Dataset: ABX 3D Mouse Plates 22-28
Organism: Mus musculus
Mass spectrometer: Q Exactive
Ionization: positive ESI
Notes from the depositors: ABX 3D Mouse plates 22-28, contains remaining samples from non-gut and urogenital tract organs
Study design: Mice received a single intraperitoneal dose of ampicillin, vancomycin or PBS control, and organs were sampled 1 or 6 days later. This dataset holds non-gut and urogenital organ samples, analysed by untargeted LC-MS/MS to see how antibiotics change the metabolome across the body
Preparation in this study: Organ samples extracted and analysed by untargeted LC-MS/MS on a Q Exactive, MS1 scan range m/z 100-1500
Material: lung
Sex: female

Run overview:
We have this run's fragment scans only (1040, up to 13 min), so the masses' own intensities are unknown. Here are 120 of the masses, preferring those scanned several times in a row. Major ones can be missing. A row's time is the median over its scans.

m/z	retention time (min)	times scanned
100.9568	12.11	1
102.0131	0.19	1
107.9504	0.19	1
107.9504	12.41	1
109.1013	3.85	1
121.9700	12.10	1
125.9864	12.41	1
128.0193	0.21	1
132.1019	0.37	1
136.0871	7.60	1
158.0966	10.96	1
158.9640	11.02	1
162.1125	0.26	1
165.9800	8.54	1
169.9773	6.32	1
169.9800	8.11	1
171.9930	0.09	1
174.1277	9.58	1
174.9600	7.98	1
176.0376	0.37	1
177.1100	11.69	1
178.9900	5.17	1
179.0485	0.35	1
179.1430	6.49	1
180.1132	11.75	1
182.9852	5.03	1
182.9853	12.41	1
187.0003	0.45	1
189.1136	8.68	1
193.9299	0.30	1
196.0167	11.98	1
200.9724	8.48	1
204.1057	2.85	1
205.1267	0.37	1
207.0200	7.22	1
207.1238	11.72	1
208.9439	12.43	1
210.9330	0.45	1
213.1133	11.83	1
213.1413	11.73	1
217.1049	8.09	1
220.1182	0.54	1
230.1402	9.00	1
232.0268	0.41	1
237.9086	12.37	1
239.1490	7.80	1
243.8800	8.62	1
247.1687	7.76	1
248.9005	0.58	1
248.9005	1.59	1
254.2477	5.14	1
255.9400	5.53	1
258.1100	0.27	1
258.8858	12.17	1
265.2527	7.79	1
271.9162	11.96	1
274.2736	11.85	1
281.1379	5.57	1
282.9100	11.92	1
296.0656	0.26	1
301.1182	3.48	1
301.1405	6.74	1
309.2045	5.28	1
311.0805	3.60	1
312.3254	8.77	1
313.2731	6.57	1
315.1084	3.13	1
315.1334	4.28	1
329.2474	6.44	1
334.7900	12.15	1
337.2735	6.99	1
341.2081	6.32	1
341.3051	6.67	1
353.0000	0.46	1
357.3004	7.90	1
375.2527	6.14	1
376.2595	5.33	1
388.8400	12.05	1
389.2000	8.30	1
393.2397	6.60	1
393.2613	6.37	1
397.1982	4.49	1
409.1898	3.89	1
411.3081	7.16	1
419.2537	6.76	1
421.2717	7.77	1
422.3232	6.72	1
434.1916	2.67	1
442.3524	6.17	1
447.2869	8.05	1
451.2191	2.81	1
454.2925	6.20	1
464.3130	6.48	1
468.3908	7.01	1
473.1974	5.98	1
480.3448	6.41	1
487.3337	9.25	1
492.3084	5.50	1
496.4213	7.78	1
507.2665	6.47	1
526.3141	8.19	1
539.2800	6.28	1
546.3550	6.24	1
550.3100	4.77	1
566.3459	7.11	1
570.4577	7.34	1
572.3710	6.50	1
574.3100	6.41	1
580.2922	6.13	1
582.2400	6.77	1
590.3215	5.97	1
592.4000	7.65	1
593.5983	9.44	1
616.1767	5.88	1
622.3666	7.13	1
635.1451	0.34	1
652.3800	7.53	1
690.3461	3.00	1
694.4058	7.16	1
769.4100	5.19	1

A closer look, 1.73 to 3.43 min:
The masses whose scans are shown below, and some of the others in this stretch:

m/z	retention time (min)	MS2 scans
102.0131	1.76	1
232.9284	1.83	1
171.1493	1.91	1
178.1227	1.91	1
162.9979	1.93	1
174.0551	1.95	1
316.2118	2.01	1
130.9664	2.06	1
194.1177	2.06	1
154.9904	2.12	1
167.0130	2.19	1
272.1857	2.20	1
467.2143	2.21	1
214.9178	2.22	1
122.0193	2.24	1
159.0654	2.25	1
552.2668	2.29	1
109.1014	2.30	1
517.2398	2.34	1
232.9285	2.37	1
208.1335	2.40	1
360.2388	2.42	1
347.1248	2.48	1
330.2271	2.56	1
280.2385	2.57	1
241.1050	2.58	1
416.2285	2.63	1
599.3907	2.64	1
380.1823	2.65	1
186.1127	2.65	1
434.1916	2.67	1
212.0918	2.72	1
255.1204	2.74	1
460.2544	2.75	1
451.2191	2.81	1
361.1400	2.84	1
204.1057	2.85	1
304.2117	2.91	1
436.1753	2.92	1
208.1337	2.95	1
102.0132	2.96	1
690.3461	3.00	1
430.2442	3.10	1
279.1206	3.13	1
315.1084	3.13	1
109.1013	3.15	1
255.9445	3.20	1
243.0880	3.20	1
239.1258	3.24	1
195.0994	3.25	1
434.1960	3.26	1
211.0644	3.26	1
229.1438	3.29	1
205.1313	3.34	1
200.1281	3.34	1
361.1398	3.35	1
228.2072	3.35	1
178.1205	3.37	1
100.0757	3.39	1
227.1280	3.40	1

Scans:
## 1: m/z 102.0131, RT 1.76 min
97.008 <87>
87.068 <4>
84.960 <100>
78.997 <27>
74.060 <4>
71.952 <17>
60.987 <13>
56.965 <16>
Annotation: Likely inorganic or metal-containing ion. (p = 0.80)

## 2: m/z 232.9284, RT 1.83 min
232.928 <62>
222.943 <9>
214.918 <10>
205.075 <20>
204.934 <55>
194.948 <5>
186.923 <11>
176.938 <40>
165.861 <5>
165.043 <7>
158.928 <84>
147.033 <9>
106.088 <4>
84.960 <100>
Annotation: Likely inorganic or metal-containing ion. (p = 0.80)

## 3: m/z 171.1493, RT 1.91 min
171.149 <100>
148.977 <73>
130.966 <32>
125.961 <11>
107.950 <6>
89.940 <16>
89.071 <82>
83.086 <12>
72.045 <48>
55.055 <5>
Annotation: Tentatively 3-Cyclohexyl-1,1-dimethylurea, CN(C)C(=O)NC1CCCCC1 (C9H18N2O, [M+H]+). (p = 0.60).
Candidates for C9H18N2O [M+H]+, with the chance of each: 3-Cyclohexyl-1,1-dimethylurea, CN(C)C(=O)NC1CCCCC1: 60%; other: 40%
Assigned peaks: 55.055 = C4H7+ (loss of C5H12N2O); 72.045 = C3H6NO+ (loss of C6H13N); 83.086 = C6H11+ (loss of C3H8N2O); 89.071 = C3H9N2O+ (loss of C6H10); 171.149 = C9H19N2O+ precursor

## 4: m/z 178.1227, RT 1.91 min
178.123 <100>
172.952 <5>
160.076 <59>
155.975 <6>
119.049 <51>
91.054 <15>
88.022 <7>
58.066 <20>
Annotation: Ion formula C11H16NO+; adduct and structure open. A better scan would help confirm this. (p = 0.97).
Candidates for C11H16NO [M]+, with the chance of each: (2-formylphenyl)methyl-trimethylazanium, C[N+](C)(C)Cc1ccccc1C=O: 25%; (3-formylphenyl)methyl-trimethylazanium, C[N+](C)(C)Cc1cccc(C=O)c1: 20%; trimethyl(phenacyl)azanium, C[N+](C)(C)CC(=O)c1ccccc1: 9%; other: 46%
Assigned peaks: 58.066 = C3H8N+ (loss of C8H8O); 91.054 = C7H7+ (loss of C4H9NO); 119.049 = C8H7O+ (loss of C3H9N); 178.123 = C11H16NO+ precursor

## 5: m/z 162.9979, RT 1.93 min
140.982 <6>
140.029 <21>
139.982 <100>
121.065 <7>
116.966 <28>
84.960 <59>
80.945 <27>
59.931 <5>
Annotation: Likely inorganic or metal-containing ion. (p = 0.80)

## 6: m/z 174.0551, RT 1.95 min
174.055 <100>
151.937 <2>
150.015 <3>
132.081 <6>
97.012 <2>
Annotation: Ion formula probably C10H8NO2+. A better scan would help confirm this.

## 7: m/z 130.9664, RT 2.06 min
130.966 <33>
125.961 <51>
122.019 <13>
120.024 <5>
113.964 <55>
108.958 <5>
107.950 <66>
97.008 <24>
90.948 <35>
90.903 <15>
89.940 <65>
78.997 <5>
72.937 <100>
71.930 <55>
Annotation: Probably not a sample metabolite as such: iron adduct ion, FeC2H5NO2+. (p = 0.97)

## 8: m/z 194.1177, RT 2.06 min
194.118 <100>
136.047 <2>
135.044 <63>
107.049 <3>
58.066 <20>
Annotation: Tentatively (4-carboxyphenyl)methyl-trimethylazanium, C[N+](C)(C)Cc1ccc(C(=O)O)cc1 (C11H16NO2, [M]+). (p = 0.58).
Candidates for C11H16NO2 [M]+, with the chance of each: (4-carboxyphenyl)methyl-trimethylazanium, C[N+](C)(C)Cc1ccc(C(=O)O)cc1: 58%; (3-carboxyphenyl)methyl-trimethylazanium, C[N+](C)(C)Cc1cccc(C(=O)O)c1: 6%; other: 36%
Assigned peaks: 58.066 = C3H8N+ (loss of C8H8O2); 107.049 = C7H7O+ (loss of C4H9NO); 135.044 = C8H7O2+ (loss of C3H9N); 194.118 = C11H16NO2+ precursor

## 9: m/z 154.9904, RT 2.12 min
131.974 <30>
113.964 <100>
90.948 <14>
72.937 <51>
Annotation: Likely inorganic or metal-containing ion. (p = 0.80)

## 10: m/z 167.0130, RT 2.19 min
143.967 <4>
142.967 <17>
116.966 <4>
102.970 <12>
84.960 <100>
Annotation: Probably not a sample metabolite as such: calcium adduct ion, CaC5H7N2O2+. (p = 0.86)

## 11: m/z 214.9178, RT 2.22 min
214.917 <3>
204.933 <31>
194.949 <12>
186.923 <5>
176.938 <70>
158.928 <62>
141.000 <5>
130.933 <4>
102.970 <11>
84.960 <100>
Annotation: Likely inorganic or metal-containing ion. (p = 0.80)

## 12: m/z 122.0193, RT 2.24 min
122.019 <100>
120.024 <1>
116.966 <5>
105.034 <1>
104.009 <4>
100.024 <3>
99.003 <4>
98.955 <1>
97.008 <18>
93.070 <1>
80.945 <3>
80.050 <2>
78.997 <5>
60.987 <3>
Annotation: Mass differences fit H2O to 104.009.

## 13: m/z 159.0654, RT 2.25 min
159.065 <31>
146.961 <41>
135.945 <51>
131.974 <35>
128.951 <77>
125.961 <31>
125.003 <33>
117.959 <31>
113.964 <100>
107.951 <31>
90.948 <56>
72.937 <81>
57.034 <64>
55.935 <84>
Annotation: Ion formula probably C7H11O4+. A better scan would help confirm this. Much of the strong signal is not assigned to this ion.

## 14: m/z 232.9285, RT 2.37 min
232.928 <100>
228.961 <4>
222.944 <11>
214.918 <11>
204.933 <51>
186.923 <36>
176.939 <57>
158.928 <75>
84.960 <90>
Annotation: Likely inorganic or metal-containing ion. (p = 0.80)

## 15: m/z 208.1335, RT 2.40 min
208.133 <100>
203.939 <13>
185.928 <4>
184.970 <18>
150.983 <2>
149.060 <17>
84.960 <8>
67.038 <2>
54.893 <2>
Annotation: Ion formula probably C12H18NO2+.

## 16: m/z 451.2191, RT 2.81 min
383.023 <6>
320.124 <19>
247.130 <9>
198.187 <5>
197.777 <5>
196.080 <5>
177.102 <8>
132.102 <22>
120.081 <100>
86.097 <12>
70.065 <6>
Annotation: Likely formula C21H30N4O7 ([M+H]+, ion C21H31N4O7+). (p = 0.94). Likely class: Polypeptides.
Candidates for C21H30N4O7 [M+H]+, with the chance of each: CCC(C)C(NC(=O)C(CC(=O)O)NC(=O)CNC(=O)C(N)Cc1ccccc1)C(=O)O (in silico): 12%; CC(C)CC(NC(=O)C(CC(=O)O)NC(=O)CNC(=O)C(N)Cc1ccccc1)C(=O)O (in silico): 3%; other: 85%
Assigned peaks: 70.065 = C4H8N+; 86.097 = C5H12N+; 120.081 = C8H10N+; 132.102 = C6H14NO2+; 177.102 = C10H13N2O+; 247.130 = C10H19N2O5+; 320.124 = C15H18N3O5+ (loss of C6H13NO2)

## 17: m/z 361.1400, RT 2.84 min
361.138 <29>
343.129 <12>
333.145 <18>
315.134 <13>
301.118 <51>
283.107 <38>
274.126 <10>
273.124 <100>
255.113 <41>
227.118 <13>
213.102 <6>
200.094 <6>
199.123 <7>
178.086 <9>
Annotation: Likely formula C18H20N2O6 ([M+H]+, ion C18H21N2O6+). (p = 0.97).
Candidates for C18H20N2O6 [M+H]+, with the chance of each: CC1=C(CCC(=O)O)C(=Cc2[nH]c(C=O)c(C)c2CCC(=O)O)NC1=O (in silico): 9%; Cc1c(-c2[nH]c(C=O)c(CCC(=O)O)c2C)[nH]c(C=O)c1CCC(=O)O (in silico): 3%; Cc1c(C=O)[nH]c(-c2[nH]c(C=O)c(C)c2CCC(=O)O)c1CCC(=O)O (in silico): 3%; other: 85%
Assigned peaks: 178.086 = C10H12NO2+ (loss of C8H9NO4); 199.123 = C13H15N2+ (loss of C5H6O6); 213.102 = C13H13N2O+ (loss of C5H8O5); 227.118 = C14H15N2O+ (loss of C4H6O5); 255.113 = C15H15N2O2+ (loss of C3H6O4); 273.124 = C15H17N2O3+ (loss of C3H4O3); 283.107 = C16H15N2O3+ (loss of C2H6O3); 301.118 = C16H17N2O4+ (loss of C2H4O2); 315.134 = C17H19N2O4+ (loss of CH2O2); 333.145 = C17H21N2O5+ (loss of CO); 343.129 = C18H19N2O5+ (loss of H2O); 361.138 = C18H21N2O6+ precursor

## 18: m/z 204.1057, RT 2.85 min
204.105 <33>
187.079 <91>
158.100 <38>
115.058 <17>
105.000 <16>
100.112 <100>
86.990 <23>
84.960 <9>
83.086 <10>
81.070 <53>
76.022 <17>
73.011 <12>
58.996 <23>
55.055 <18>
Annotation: Ion formula C9H18NO2S+; adduct and structure open. (p = 1.00). Likely class: Carboxylic acids and derivatives.
Assigned peaks: 55.055 = C4H7+ (loss of C5H11NO2S); 58.996 = C2H3S+ (loss of C7H15NO2); 73.011 = C3H5S+ (loss of C6H13NO2); 76.022 = C2H6NS+ (loss of C7H12O2); 81.070 = C6H9+ (loss of C3H9NO2S); 83.086 = C6H11+ (loss of C3H7NO2S); 86.990 = C3H3OS+ (loss of C6H15NO); 100.112 = C6H14N+ (loss of C3H4O2S); 105.000 = C3H5O2S+ (loss of C6H13N); 115.058 = C6H11S+ (loss of C3H7NO2); 158.100 = C8H16NS+ (loss of CH2O2); 187.079 = C9H15O2S+ (loss of NH3); 204.105 = C9H18NO2S+ precursor

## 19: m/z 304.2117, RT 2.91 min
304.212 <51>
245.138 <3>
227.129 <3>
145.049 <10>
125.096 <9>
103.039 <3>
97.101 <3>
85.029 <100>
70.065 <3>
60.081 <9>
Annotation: Fragments are those of a acylcarnitine. Mass fits CAR 8:0;O, C15H29NO5, as [M+H]+.
Assigned peaks: 60.081 = C3H10N+; 85.029 = C4H5O2+; 125.096 = C8H13O+ (loss of C7H17NO4); 145.049 = C6H9O4+ (loss of C9H21NO); 304.212 = C15H30NO5+ precursor

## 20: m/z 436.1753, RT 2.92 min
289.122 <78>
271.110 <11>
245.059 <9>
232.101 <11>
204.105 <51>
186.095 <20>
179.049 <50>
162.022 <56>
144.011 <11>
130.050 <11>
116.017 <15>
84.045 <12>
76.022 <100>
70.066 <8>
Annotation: Likely formula C17H29N3O8S ([M+H]+, ion C17H30N3O8S+). (p = 0.95). Likely class: Carboxylic acids and derivatives.
Assigned peaks: 70.066 = C4H8N+; 76.022 = C2H6NS+; 84.045 = C4H6NO+; 116.017 = C4H6NOS+; 130.050 = C5H8NO3+; 144.011 = C5H6NO2S+; 162.022 = C5H8NO3S+; 186.095 = C9H16NOS+; 204.105 = C9H18NO2S+; 232.101 = C10H18NO3S+; 245.059 = C9H13N2O4S+ (loss of C8H17NO4); 271.110 = C12H19N2O3S+ (loss of C5H11NO5); 289.122 = C12H21N2O4S+ (loss of C5H9NO4)

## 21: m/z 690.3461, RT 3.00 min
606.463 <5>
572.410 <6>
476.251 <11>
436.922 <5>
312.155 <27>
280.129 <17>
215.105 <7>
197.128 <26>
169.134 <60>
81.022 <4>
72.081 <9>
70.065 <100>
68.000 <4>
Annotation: Likely formula C32H47N7O10 ([M+H]+, ion C32H48N7O10+). (p = 0.96). Likely class: Carboxylic acids and derivatives.
Candidates for C32H47N7O10 [M+H]+, with the chance of each: CC(C)C(N)C(=O)NC(CC(=O)O)C(=O)N1CCCC1C(=O)NC(C(=O)NC(CC(N)=O)C(=O)NC(Cc1ccccc1)C(=O)O)C(C)C (in silico): 21%; other: 79%
Assigned peaks: 70.065 = C4H8N+; 72.081 = C4H10N+; 169.134 = C9H17N2O+; 197.128 = C10H17N2O2+; 215.105 = C10H11N6+; 280.129 = C13H18N3O4+; 312.155 = C14H22N3O5+

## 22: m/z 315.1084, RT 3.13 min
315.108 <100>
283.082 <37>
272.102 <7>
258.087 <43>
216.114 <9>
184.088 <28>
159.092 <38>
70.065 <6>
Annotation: Likely formula C15H14N4O4 ([M+H]+, ion C15H15N4O4+). (p = 0.97).
Assigned peaks: 70.065 = C4H8N+; 159.092 = C10H11N2+ (loss of C5H4N2O4); 184.088 = C11H10N3+ (loss of C4H5NO4); 216.114 = C12H14N3O+ (loss of C3HNO3); 258.087 = C13H12N3O3+ (loss of C2H3NO); 272.102 = C14H14N3O3+ (loss of HNCO); 283.082 = C14H11N4O3+ (loss of CH4O); 315.108 = C15H15N4O4+ precursor

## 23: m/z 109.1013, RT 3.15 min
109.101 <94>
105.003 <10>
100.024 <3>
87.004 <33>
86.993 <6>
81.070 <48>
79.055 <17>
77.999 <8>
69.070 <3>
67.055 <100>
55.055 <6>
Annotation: Ion formula C8H13+; adduct and structure open. (p = 1.00).
Assigned peaks: 55.055 = C4H7+ (loss of C4H6); 67.055 = C5H7+ (loss of C3H6); 79.055 = C6H7+ (loss of C2H6); 81.070 = C6H9+ (loss of C2H4); 109.101 = C8H13+ precursor

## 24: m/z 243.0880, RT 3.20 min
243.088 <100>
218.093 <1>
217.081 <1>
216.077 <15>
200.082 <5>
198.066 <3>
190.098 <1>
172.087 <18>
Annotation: [M+H]+, C12H10N4O2, Cc1cc2nc3[nH]c(=O)[nH]c(=O)c3nc2cc1C, lumichrome [level 2]. Class: Pteridines and derivatives.
Assigned peaks: 172.087 = C10H10N3+ (loss of C2HNO2); 198.066 = C11H8N3O+ (loss of CH3NO); 200.082 = C11H10N3O+ (loss of HNCO); 216.077 = C11H10N3O2+ (loss of HCN); 243.088 = C12H11N4O2+ precursor

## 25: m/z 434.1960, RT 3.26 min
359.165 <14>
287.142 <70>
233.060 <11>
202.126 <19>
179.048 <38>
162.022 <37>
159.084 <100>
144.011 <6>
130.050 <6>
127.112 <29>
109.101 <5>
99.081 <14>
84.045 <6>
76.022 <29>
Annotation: Likely formula C18H31N3O7S ([M+H]+, ion C18H32N3O7S+). (p = 0.99). Likely class: Carboxylic acids and derivatives.
Candidates for C18H31N3O7S [M+H]+, with the chance of each: CCCCCC(=O)CCSCC(NC(=O)CCC(N)C(=O)O)C(=O)NCC(=O)O (in silico): 21%; other: 79%
Assigned peaks: 76.022 = C2H6NS+; 84.045 = C4H6NO+; 99.081 = C6H11O+; 109.101 = C8H13+; 127.112 = C8H15O+; 130.050 = C5H8NO3+; 144.011 = C5H6NO2S+; 159.084 = C8H15OS+; 162.022 = C5H8NO3S+; 202.126 = C10H20NOS+; 287.142 = C13H23N2O3S+ (loss of C5H9NO4); 359.165 = C16H27N2O5S+ (loss of C2H5NO2)

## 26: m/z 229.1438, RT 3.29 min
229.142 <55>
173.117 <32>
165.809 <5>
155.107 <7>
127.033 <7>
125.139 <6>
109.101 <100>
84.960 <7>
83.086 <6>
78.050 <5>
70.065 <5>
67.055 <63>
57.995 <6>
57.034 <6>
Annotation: Likely formula C12H20O4 ([M+H]+, ion C12H21O4+). (p = 0.96).
Assigned peaks: 57.034 = C3H5O+ (loss of C9H16O3); 67.055 = C5H7+ (loss of C7H14O4); 83.086 = C6H11+ (loss of C6H10O4); 109.101 = C8H13+ (loss of C4H8O4); 155.107 = C9H15O2+ (loss of C3H6O2); 173.117 = C9H17O3+ (loss of C3H4O); 229.142 = C12H21O4+ precursor

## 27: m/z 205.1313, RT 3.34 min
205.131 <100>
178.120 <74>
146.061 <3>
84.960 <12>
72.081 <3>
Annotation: Likely formula C10H18N2O ([M+Na]+, ion C10H18N2NaO+). (p = 0.99).
Assigned peaks: 178.120 = C9H17NNaO+ (loss of HCN); 205.131 = C10H18N2NaO+ precursor

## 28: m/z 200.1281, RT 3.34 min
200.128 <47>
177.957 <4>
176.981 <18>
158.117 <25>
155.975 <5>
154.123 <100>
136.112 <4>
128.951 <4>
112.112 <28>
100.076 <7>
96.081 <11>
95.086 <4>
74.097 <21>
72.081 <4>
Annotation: Likely formula C10H17NO3 ([M+H]+, ion C10H18NO3+). (p = 0.97). Likely class: Carboxylic acids and derivatives.
Candidates for C10H17NO3 [M+H]+, with the chance of each: CC(=O)CC(C)=NC(C(=O)O)C(C)C (in silico): 15%; other: 85%
Assigned peaks: 74.097 = C4H12N+ (loss of C6H6O3); 96.081 = C6H10N+ (loss of C4H8O3); 100.076 = C5H10NO+ (loss of C5H8O2); 112.112 = C7H14N+ (loss of C3H4O3); 136.112 = C9H14N+ (loss of CH2O2 + H2O); 154.123 = C9H16NO+ (loss of CH2O2); 158.117 = C8H16NO2+ (loss of C2H2O); 200.128 = C10H18NO3+ precursor

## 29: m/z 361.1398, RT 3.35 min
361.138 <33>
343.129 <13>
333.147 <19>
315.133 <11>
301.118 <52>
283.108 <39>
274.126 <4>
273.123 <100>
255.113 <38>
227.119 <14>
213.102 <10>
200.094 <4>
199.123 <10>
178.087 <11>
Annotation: Likely formula C18H20N2O6 ([M+H]+, ion C18H21N2O6+). (p = 0.97).
Candidates for C18H20N2O6 [M+H]+, with the chance of each: CC1=C(CCC(=O)O)C(=Cc2[nH]c(C=O)c(C)c2CCC(=O)O)NC1=O (in silico): 9%; Cc1c(-c2[nH]c(C=O)c(CCC(=O)O)c2C)[nH]c(C=O)c1CCC(=O)O (in silico): 3%; Cc1c(C=O)[nH]c(-c2[nH]c(C=O)c(C)c2CCC(=O)O)c1CCC(=O)O (in silico): 3%; other: 85%
Assigned peaks: 178.087 = C10H12NO2+ (loss of C8H9NO4); 199.123 = C13H15N2+ (loss of C5H6O6); 213.102 = C13H13N2O+ (loss of C5H8O5); 227.119 = C14H15N2O+ (loss of C4H6O5); 255.113 = C15H15N2O2+ (loss of C3H6O4); 273.123 = C15H17N2O3+ (loss of C3H4O3); 283.108 = C16H15N2O3+ (loss of C2H6O3); 301.118 = C16H17N2O4+ (loss of C2H4O2); 315.133 = C17H19N2O4+ (loss of CH2O2); 343.129 = C18H19N2O5+ (loss of H2O); 361.138 = C18H21N2O6+ precursor

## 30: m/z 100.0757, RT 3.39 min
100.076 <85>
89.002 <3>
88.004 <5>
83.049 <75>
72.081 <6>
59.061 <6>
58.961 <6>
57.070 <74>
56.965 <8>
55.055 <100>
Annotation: Ion formula C5H10NO+; adduct and structure open. (p = 1.00).
Assigned peaks: 55.055 = C4H7+ (loss of CH3NO); 57.070 = C4H9+ (loss of HNCO); 72.081 = C4H10N+ (loss of CO); 83.049 = C5H7O+ (loss of NH3); 100.076 = C5H10NO+ precursor

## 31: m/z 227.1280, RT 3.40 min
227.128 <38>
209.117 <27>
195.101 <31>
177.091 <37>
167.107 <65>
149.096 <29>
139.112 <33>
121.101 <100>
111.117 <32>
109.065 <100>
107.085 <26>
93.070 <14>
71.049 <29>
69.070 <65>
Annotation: Ion formula C12H19O4+; adduct and structure open. (p = 1.00).
Assigned peaks: 69.070 = C5H9+ (loss of C7H10O4); 71.049 = C4H7O+ (loss of C8H12O3); 93.070 = C7H9+ (loss of C5H10O4); 107.085 = C8H11+ (loss of C4H8O4); 109.065 = C7H9O+ (loss of C5H10O3); 111.117 = C8H15+ (loss of C4H4O4); 121.101 = C9H13+ (loss of C3H6O4); 139.112 = C9H15O+ (loss of C3H4O3); 149.096 = C10H13O+ (loss of C2H6O3); 167.107 = C10H15O2+ (loss of C2H4O2); 177.091 = C11H13O2+; 195.101 = C11H15O3+ (loss of CH4O); 209.117 = C12H17O3+ (loss of H2O); 227.128 = C12H19O4+ precursor

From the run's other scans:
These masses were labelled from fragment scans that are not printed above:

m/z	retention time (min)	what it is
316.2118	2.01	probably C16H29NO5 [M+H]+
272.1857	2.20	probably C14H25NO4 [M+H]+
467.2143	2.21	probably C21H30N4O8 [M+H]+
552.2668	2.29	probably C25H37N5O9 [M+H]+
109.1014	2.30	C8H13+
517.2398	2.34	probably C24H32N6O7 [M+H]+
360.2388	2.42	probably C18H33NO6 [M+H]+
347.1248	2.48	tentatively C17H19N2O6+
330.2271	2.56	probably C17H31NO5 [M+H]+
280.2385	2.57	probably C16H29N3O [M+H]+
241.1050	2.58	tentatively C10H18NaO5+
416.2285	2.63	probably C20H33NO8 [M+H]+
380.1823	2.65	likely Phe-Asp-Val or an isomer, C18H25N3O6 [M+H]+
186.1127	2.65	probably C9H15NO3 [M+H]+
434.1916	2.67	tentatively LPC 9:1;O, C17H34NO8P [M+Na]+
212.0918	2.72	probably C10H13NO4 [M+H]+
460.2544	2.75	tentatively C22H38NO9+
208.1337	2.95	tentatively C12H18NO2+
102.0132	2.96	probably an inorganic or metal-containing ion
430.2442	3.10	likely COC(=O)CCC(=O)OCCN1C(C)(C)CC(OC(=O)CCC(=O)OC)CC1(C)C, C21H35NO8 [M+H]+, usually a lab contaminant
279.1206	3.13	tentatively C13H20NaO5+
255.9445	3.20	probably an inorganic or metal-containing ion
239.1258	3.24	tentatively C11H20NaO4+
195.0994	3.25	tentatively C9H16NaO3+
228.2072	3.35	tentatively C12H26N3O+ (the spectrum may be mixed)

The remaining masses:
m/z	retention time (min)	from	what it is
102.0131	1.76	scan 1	probably an inorganic or metal-containing ion
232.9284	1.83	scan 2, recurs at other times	probably an inorganic or metal-containing ion (perhaps background, or a peak's tail)
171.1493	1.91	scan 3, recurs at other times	tentatively 3-Cyclohexyl-1,1-dimethylurea, C9H18N2O [M+H]+ (perhaps background, or a peak's tail)
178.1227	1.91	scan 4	probably C11H16NO+
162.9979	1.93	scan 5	probably an inorganic or metal-containing ion
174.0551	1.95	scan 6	tentatively C10H8NO2+
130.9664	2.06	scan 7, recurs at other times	probably an iron adduct ion (perhaps background, or a peak's tail)
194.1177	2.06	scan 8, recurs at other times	tentatively (4-carboxyphenyl)methyl-trimethylazanium, C11H16NO2 [M]+, usually a lab contaminant (perhaps background, or a peak's tail)
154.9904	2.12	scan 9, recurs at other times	probably an inorganic or metal-containing ion (perhaps background, or a peak's tail)
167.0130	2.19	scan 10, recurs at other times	probably a calcium adduct ion (perhaps background, or a peak's tail)
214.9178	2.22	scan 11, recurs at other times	probably an inorganic or metal-containing ion (perhaps background, or a peak's tail)
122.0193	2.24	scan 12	no label
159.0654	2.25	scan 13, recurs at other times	tentatively C7H11O4+ (the spectrum may be mixed) (perhaps background, or a peak's tail)
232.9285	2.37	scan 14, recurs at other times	probably an inorganic or metal-containing ion (perhaps background, or a peak's tail)
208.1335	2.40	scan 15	tentatively C12H18NO2+
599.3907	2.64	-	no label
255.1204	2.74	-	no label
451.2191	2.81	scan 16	probably C21H30N4O7 [M+H]+
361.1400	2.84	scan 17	probably C18H20N2O6 [M+H]+
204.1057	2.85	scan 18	C9H18NO2S+
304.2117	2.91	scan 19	CAR 8:0;O, C15H29NO5 [M+H]+
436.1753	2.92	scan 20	probably C17H29N3O8S [M+H]+
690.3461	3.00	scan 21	probably C32H47N7O10 [M+H]+
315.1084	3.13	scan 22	probably C15H14N4O4 [M+H]+
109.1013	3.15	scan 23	C8H13+
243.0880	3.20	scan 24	putatively lumichrome, C12H10N4O2 [M+H]+
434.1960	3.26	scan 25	probably C18H31N3O7S [M+H]+
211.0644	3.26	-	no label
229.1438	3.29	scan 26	probably C12H20O4 [M+H]+
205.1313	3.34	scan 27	probably C10H18N2O [M+Na]+
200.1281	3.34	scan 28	probably C10H17NO3 [M+H]+
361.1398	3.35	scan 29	probably C18H20N2O6 [M+H]+
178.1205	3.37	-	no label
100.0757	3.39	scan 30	C5H10NO+
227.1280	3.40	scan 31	C12H19O4+